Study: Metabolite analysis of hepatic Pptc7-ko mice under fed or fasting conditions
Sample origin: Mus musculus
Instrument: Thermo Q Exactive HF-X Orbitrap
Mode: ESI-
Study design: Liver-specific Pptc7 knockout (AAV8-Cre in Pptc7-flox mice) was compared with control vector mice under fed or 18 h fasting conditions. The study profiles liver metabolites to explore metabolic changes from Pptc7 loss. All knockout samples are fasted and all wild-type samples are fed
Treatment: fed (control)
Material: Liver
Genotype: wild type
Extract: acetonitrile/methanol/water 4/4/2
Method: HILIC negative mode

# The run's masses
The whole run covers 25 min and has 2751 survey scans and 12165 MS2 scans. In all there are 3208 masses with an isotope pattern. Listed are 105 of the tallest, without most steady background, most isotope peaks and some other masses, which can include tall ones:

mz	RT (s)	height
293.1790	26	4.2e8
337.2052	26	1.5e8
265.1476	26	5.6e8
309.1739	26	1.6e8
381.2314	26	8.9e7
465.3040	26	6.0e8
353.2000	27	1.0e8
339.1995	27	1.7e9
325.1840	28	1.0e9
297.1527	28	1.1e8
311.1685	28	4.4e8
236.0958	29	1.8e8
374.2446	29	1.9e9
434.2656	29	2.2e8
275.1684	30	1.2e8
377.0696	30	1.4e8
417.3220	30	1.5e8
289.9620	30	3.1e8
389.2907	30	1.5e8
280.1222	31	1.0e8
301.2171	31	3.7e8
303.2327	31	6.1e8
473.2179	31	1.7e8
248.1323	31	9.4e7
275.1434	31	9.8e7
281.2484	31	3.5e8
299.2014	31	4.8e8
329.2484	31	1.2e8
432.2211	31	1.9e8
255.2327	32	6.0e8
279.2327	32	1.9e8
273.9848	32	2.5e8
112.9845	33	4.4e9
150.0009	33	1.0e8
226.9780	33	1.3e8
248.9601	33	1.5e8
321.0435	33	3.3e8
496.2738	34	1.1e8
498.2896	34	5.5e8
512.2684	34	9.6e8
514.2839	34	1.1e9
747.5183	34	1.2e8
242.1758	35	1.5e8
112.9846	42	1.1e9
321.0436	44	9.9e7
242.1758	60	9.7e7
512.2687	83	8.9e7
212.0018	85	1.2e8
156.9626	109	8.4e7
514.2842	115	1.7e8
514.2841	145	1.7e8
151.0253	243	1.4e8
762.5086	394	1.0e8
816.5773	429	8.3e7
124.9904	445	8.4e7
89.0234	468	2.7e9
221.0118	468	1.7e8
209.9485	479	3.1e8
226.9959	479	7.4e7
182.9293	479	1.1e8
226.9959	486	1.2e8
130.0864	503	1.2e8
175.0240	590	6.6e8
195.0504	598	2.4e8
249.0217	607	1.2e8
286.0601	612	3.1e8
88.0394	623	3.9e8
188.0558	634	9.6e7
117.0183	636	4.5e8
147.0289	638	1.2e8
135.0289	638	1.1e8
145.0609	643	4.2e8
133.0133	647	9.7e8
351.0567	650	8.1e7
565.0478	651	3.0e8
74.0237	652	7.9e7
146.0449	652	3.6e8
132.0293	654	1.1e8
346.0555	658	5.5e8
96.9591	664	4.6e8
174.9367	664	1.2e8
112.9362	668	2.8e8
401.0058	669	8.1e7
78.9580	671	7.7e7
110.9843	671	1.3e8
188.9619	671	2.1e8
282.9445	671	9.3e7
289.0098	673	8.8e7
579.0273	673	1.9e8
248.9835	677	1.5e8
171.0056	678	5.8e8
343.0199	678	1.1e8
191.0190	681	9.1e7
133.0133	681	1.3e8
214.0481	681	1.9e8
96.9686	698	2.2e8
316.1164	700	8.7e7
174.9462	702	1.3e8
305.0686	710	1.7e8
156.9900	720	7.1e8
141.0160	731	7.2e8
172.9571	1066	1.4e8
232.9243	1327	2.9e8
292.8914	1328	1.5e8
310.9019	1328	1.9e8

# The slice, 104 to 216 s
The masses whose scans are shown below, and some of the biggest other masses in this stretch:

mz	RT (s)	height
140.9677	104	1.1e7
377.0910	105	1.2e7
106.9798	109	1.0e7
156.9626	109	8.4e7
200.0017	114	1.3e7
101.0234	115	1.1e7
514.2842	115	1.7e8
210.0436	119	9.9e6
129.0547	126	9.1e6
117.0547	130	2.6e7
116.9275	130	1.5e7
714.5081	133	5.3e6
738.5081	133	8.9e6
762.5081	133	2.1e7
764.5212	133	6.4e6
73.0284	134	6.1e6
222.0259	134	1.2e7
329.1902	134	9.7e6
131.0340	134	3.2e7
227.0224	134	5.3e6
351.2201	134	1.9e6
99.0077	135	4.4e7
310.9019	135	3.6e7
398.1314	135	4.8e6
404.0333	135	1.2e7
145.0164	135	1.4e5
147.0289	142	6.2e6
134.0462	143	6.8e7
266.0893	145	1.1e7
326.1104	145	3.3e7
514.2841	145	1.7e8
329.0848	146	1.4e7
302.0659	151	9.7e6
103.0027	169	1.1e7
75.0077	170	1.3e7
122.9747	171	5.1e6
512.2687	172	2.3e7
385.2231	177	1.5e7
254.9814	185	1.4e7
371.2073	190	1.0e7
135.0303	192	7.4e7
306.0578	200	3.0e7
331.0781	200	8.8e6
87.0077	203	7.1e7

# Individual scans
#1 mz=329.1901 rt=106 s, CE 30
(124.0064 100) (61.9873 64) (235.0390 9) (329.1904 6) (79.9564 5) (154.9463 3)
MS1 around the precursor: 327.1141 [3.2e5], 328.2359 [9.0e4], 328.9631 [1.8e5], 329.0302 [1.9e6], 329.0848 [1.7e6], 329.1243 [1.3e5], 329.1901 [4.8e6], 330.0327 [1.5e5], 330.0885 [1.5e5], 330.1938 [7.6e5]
The ion is best explained as C16H29N2O3S-.
Fragment ions: 124.0064 C2H6NO3S- | 329.1904 C16H29N2O3S- precursor

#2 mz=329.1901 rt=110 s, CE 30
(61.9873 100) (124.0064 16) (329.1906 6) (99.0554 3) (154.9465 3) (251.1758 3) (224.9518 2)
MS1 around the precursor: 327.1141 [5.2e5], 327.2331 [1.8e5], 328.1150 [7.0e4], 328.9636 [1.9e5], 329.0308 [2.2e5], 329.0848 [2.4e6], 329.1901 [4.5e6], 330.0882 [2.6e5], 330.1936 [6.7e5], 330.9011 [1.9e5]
The ion is best explained as C16H29N2O3S-.
Fragment ions: 124.0064 C2H6NO3S- | 329.1906 C16H29N2O3S- precursor

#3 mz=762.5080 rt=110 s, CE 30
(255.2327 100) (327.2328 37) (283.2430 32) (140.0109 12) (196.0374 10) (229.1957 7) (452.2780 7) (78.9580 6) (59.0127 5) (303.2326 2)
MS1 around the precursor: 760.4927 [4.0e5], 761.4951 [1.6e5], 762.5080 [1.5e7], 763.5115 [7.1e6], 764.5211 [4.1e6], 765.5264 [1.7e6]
phosphatidylethanolamine; PE 16:0_22:6; C43H74NO8P; [M-H]-.
Fragment ions: 59.0127 C2H3O2- | 78.9580 O3P- | 140.0109 C2H7NO4P- | 196.0374 C5H11NO5P- | 229.1957 C17H25- | 255.2327 C16H31O2- | 283.2430 C21H31- | 327.2328 C22H31O2-

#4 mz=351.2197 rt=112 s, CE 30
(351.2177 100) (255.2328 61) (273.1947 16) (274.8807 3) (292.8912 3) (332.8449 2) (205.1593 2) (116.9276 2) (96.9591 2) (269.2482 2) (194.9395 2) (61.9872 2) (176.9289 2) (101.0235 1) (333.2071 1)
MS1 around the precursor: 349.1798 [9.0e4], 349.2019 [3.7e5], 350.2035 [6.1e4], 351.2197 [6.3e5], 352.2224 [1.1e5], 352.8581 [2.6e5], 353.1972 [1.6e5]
Best ion formula, uncertain: C20H31O5-. This scan alone may not settle the call.

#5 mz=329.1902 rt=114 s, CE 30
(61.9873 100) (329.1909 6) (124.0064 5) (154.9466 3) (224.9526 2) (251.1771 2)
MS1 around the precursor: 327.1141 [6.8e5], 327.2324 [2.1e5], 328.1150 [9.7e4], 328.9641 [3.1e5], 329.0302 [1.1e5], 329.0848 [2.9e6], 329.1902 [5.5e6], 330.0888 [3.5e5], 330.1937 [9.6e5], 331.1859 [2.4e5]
Formula candidates: C16H29N2O3S- 0.75.

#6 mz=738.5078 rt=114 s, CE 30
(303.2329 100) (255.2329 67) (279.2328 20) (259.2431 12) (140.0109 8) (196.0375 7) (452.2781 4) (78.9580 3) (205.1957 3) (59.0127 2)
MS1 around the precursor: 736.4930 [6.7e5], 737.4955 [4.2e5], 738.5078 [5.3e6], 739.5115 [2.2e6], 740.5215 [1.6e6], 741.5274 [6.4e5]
Lipid: PE 16:0_20:4 (C41H74NO8P, [M-H]-). Double-bond positions are not determined.
Fragment ions: 140.0109 C2H7NO4P- | 196.0375 C5H11NO5P-

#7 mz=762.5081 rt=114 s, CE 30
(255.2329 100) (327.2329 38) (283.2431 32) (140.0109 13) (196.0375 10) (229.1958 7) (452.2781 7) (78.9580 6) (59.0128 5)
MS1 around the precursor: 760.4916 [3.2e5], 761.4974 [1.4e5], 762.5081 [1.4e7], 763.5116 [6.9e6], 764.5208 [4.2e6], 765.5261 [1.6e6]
Lipid: PE 16:0_22:6 (C43H74NO8P, [M-H]-).
Fragment ions: 59.0128 C2H3O2- | 78.9580 O3P- | 140.0109 C2H7NO4P- | 196.0375 C5H11NO5P- | 229.1958 C17H25- | 452.2781 C28H38NO4-

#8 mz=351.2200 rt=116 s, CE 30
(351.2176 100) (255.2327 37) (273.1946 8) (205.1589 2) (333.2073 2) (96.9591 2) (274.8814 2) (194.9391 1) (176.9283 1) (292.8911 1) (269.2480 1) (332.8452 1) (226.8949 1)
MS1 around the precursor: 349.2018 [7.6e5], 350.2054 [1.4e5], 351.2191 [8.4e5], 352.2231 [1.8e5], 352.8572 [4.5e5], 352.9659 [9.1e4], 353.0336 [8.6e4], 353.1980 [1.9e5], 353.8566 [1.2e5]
Formula candidates: C17H35O5S- 0.72. If right, neutral C17H36O5S, [M-H]-. Assuming C17H35O5S-: peaks explained: 333.2073 C17H33O4S-, 255.2327 C16H31O2-, 205.1589 C14H21O-, 96.9591 HO4S-.

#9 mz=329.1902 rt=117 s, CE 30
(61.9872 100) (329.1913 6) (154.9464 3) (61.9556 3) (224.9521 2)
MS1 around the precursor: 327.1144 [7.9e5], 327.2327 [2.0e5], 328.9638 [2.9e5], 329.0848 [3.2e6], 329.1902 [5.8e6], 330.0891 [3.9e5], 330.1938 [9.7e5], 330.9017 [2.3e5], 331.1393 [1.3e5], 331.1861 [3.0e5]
Formula candidates: C16H29N2O3S- 0.67.

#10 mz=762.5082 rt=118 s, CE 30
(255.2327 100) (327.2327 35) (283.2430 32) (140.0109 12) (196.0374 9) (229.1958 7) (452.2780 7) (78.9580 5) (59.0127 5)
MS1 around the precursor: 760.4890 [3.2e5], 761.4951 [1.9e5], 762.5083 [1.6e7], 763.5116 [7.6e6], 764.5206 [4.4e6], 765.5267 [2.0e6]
The fragments point to phosphatidylethanolamine: PE 16:0_22:6, C43H74NO8P, [M-H]-.
Fragment ions: 59.0127 C2H3O2- | 78.9580 O3P- | 140.0109 C2H7NO4P- | 196.0374 C5H11NO5P- | 229.1958 C17H25- | 255.2327 C16H31O2- | 283.2430 C21H31- | 327.2327 C22H31O2- | 452.2780 C28H38NO4-

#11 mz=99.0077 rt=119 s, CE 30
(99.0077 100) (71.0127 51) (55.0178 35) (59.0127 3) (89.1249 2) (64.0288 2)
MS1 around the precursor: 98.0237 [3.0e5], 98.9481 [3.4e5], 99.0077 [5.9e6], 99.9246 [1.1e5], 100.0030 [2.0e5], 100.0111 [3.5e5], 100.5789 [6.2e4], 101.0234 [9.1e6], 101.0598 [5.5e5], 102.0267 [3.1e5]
C4H3O3-; most likely C4H4O3 as [M-H]-. No structure assigned. Confidence 0.81.
Fragment ions: 55.0178 C3H3O- | 71.0127 C3H3O2- | 99.0077 C4H3O3- precursor
Possible structures for C4H4O3 [M-H]- (probability): 0.28 Succinic anhydride, O=C1CCC(=O)O1 | 0.72 other

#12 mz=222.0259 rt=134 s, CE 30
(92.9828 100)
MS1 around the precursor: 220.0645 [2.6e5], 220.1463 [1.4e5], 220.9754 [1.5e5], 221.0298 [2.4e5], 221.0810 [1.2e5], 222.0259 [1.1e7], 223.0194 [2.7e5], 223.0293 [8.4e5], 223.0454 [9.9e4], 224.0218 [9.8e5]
Tentatively 2-acetamido-3-(methylsulfanylmethylsulfanyl)propanoic acid, CSCSCC(NC(C)=O)C(=O)O or a related isomer (C7H13NO3S2, [M-H]-). Confidence 0.51.
Fragment ions: 92.9828 C2H5S2-
Possible structures for C7H13NO3S2 [M-H]- (probability): 0.36 2-acetamido-3-(methylsulfanylmethylsulfanyl)propanoic acid, CSCSCC(NC(C)=O)C(=O)O | 0.64 other

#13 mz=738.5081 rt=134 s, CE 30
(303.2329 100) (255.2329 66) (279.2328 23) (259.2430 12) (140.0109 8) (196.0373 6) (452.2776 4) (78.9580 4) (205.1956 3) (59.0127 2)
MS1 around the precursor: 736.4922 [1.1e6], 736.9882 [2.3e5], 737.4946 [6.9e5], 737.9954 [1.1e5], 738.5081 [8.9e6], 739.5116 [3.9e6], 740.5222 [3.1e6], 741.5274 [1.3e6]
Lipid: PE 36:4 (C41H74NO8P, [M-H]-).
Fragment ions: 140.0109 C2H7NO4P- | 196.0373 C5H11NO5P- | 259.2430 C19H31- | 452.2776 C21H43NO7P-

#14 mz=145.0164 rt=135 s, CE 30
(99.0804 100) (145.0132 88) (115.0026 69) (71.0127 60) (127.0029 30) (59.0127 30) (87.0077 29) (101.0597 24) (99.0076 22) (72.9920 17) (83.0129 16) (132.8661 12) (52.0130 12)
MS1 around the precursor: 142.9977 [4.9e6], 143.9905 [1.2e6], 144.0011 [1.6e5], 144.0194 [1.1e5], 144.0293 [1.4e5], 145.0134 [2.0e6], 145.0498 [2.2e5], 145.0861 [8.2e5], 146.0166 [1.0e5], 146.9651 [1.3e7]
C5H5O5-; most likely C5H6O5 as [M-H]-. No structure assigned. Confidence 0.84. The spectrum may be mixed.
Fragment ions: 59.0127 C2H3O2- | 71.0127 C3H3O2- | 72.9920 C2HO3- | 83.0129 C4H3O2- | 87.0077 C3H3O3- | 99.0076 C4H3O3- | 115.0026 C4H3O4- | 127.0029 C5H3O4- | 145.0132 C5H5O5- precursor

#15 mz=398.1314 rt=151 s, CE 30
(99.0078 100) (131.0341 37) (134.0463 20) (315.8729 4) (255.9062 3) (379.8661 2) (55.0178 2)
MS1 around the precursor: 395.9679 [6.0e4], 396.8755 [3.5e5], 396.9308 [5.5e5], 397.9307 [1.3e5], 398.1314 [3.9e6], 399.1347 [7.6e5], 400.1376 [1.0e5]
Not annotated.

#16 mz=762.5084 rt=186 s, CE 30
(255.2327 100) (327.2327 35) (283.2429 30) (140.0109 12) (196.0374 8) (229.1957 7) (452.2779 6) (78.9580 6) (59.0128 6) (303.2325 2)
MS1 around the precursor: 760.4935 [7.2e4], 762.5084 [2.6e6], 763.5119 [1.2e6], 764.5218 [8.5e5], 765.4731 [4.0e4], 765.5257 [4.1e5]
The fragments point to phosphatidylethanolamine: PE 16:0_22:6, C43H74NO8P, [M-H]-. Double-bond positions are not determined.
Fragment ions: 59.0128 C2H3O2- | 78.9580 O3P- | 140.0109 C2H7NO4P- | 196.0374 C5H11NO5P- | 229.1957 C17H25- | 255.2327 C16H31O2- | 283.2429 C21H31- | 327.2327 C22H31O2-

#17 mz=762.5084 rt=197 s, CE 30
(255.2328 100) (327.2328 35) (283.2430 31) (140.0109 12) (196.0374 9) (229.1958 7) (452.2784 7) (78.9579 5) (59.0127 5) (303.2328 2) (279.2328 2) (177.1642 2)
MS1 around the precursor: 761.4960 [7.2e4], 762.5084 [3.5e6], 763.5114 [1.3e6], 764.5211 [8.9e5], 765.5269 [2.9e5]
The fragments point to phosphatidylethanolamine: PE 16:0_22:6, C43H74NO8P, [M-H]-. Double-bond positions are not determined.
Fragment ions: 59.0127 C2H3O2- | 78.9579 O3P- | 140.0109 C2H7NO4P- | 196.0374 C5H11NO5P- | 229.1958 C17H25- | 255.2328 C16H31O2- | 283.2430 C21H31- | 327.2328 C22H31O2- | 452.2784 C28H38NO4-

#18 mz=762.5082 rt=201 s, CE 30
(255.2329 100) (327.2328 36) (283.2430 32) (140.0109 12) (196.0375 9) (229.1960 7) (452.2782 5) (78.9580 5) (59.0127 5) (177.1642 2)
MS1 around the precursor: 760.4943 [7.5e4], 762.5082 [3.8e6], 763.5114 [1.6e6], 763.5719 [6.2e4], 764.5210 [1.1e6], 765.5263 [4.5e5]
phosphatidylethanolamine; PE 16:0_22:6; C43H74NO8P; [M-H]-.
Fragment ions: 59.0127 C2H3O2- | 78.9580 O3P- | 140.0109 C2H7NO4P- | 196.0375 C5H11NO5P- | 229.1960 C17H25- | 452.2782 C28H38NO4-

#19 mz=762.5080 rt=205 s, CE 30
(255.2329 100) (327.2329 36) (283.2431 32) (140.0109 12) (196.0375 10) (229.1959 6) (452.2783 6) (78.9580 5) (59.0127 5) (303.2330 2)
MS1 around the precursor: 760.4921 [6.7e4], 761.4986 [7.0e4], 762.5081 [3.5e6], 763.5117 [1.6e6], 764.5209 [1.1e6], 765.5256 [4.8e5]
[M-H]- of PE 16:0_22:6, C43H74NO8P (rule-based lipid annotation).
Fragment ions: 59.0127 C2H3O2- | 78.9580 O3P- | 140.0109 C2H7NO4P- | 196.0375 C5H11NO5P- | 229.1959 C17H25- | 452.2783 C28H38NO4-

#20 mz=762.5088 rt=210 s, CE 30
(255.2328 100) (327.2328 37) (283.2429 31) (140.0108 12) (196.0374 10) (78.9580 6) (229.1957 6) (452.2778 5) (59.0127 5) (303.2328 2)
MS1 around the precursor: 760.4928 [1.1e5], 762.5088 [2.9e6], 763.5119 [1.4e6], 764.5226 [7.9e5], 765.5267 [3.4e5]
PE 16:0_22:6, C43H74NO8P, [M-H]-; phosphatidylethanolamine by its class-specific fragments.
Fragment ions: 59.0127 C2H3O2- | 78.9580 O3P- | 140.0108 C2H7NO4P- | 196.0374 C5H11NO5P- | 229.1957 C17H25- | 255.2328 C16H31O2- | 283.2429 C21H31- | 327.2328 C22H31O2-

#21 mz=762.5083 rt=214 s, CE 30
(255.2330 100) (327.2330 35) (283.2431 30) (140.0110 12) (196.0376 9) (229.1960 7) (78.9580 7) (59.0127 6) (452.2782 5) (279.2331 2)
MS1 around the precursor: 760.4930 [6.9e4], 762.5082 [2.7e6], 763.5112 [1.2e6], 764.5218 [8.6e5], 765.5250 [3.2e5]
Lipid: PE 16:0_22:6 (C43H74NO8P, [M-H]-). Double-bond positions are not determined.
Fragment ions: 59.0127 C2H3O2- | 78.9580 O3P- | 140.0110 C2H7NO4P- | 196.0376 C5H11NO5P- | 229.1960 C17H25- | 452.2782 C28H38NO4-

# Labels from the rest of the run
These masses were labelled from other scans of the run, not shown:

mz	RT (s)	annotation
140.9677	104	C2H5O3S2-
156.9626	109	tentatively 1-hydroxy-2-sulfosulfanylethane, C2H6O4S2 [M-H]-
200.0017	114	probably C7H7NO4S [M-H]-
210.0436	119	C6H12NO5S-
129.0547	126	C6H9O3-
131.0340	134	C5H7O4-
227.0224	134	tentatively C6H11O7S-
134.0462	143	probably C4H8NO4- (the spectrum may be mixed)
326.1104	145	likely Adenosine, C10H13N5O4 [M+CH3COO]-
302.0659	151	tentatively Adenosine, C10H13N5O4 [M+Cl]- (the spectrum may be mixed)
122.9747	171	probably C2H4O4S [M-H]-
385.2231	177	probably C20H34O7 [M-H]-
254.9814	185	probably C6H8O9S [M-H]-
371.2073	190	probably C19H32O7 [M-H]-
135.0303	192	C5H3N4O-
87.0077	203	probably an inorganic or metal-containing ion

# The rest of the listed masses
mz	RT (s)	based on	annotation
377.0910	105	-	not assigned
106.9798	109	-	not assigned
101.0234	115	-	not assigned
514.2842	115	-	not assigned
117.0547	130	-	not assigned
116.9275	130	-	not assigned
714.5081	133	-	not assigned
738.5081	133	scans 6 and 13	PE 16:0_20:4, C41H74NO8P [M-H]-
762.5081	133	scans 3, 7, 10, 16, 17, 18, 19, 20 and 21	PE 16:0_22:6, C43H74NO8P [M-H]-
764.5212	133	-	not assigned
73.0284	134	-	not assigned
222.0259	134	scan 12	tentatively 2-acetamido-3-(methylsulfanylmethylsulfanyl)propanoic acid or an isomer, C7H13NO3S2 [M-H]-
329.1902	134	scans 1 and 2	C16H29N2O3S-
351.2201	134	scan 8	not assigned
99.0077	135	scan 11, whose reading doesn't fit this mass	not assigned
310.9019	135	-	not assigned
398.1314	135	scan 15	not assigned
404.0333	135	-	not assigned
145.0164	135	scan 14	probably C5H6O5 [M-H]- (the spectrum may be mixed)
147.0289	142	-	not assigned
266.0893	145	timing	probably [M-H]- of the molecule that gives 326.1104 (likely Adenosine)
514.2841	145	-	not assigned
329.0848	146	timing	probably [M+NO3]- of the molecule that gives 326.1104 (likely Adenosine)
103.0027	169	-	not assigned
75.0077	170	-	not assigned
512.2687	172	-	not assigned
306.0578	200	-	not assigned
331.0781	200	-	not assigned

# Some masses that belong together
- At 145 s, 3 masses probably come from one molecule, likely Adenosine (C10H13N5O4): 326.1104 [M+CH3COO]-, 266.0893 [M-H]- and 329.0848 [M+NO3]-.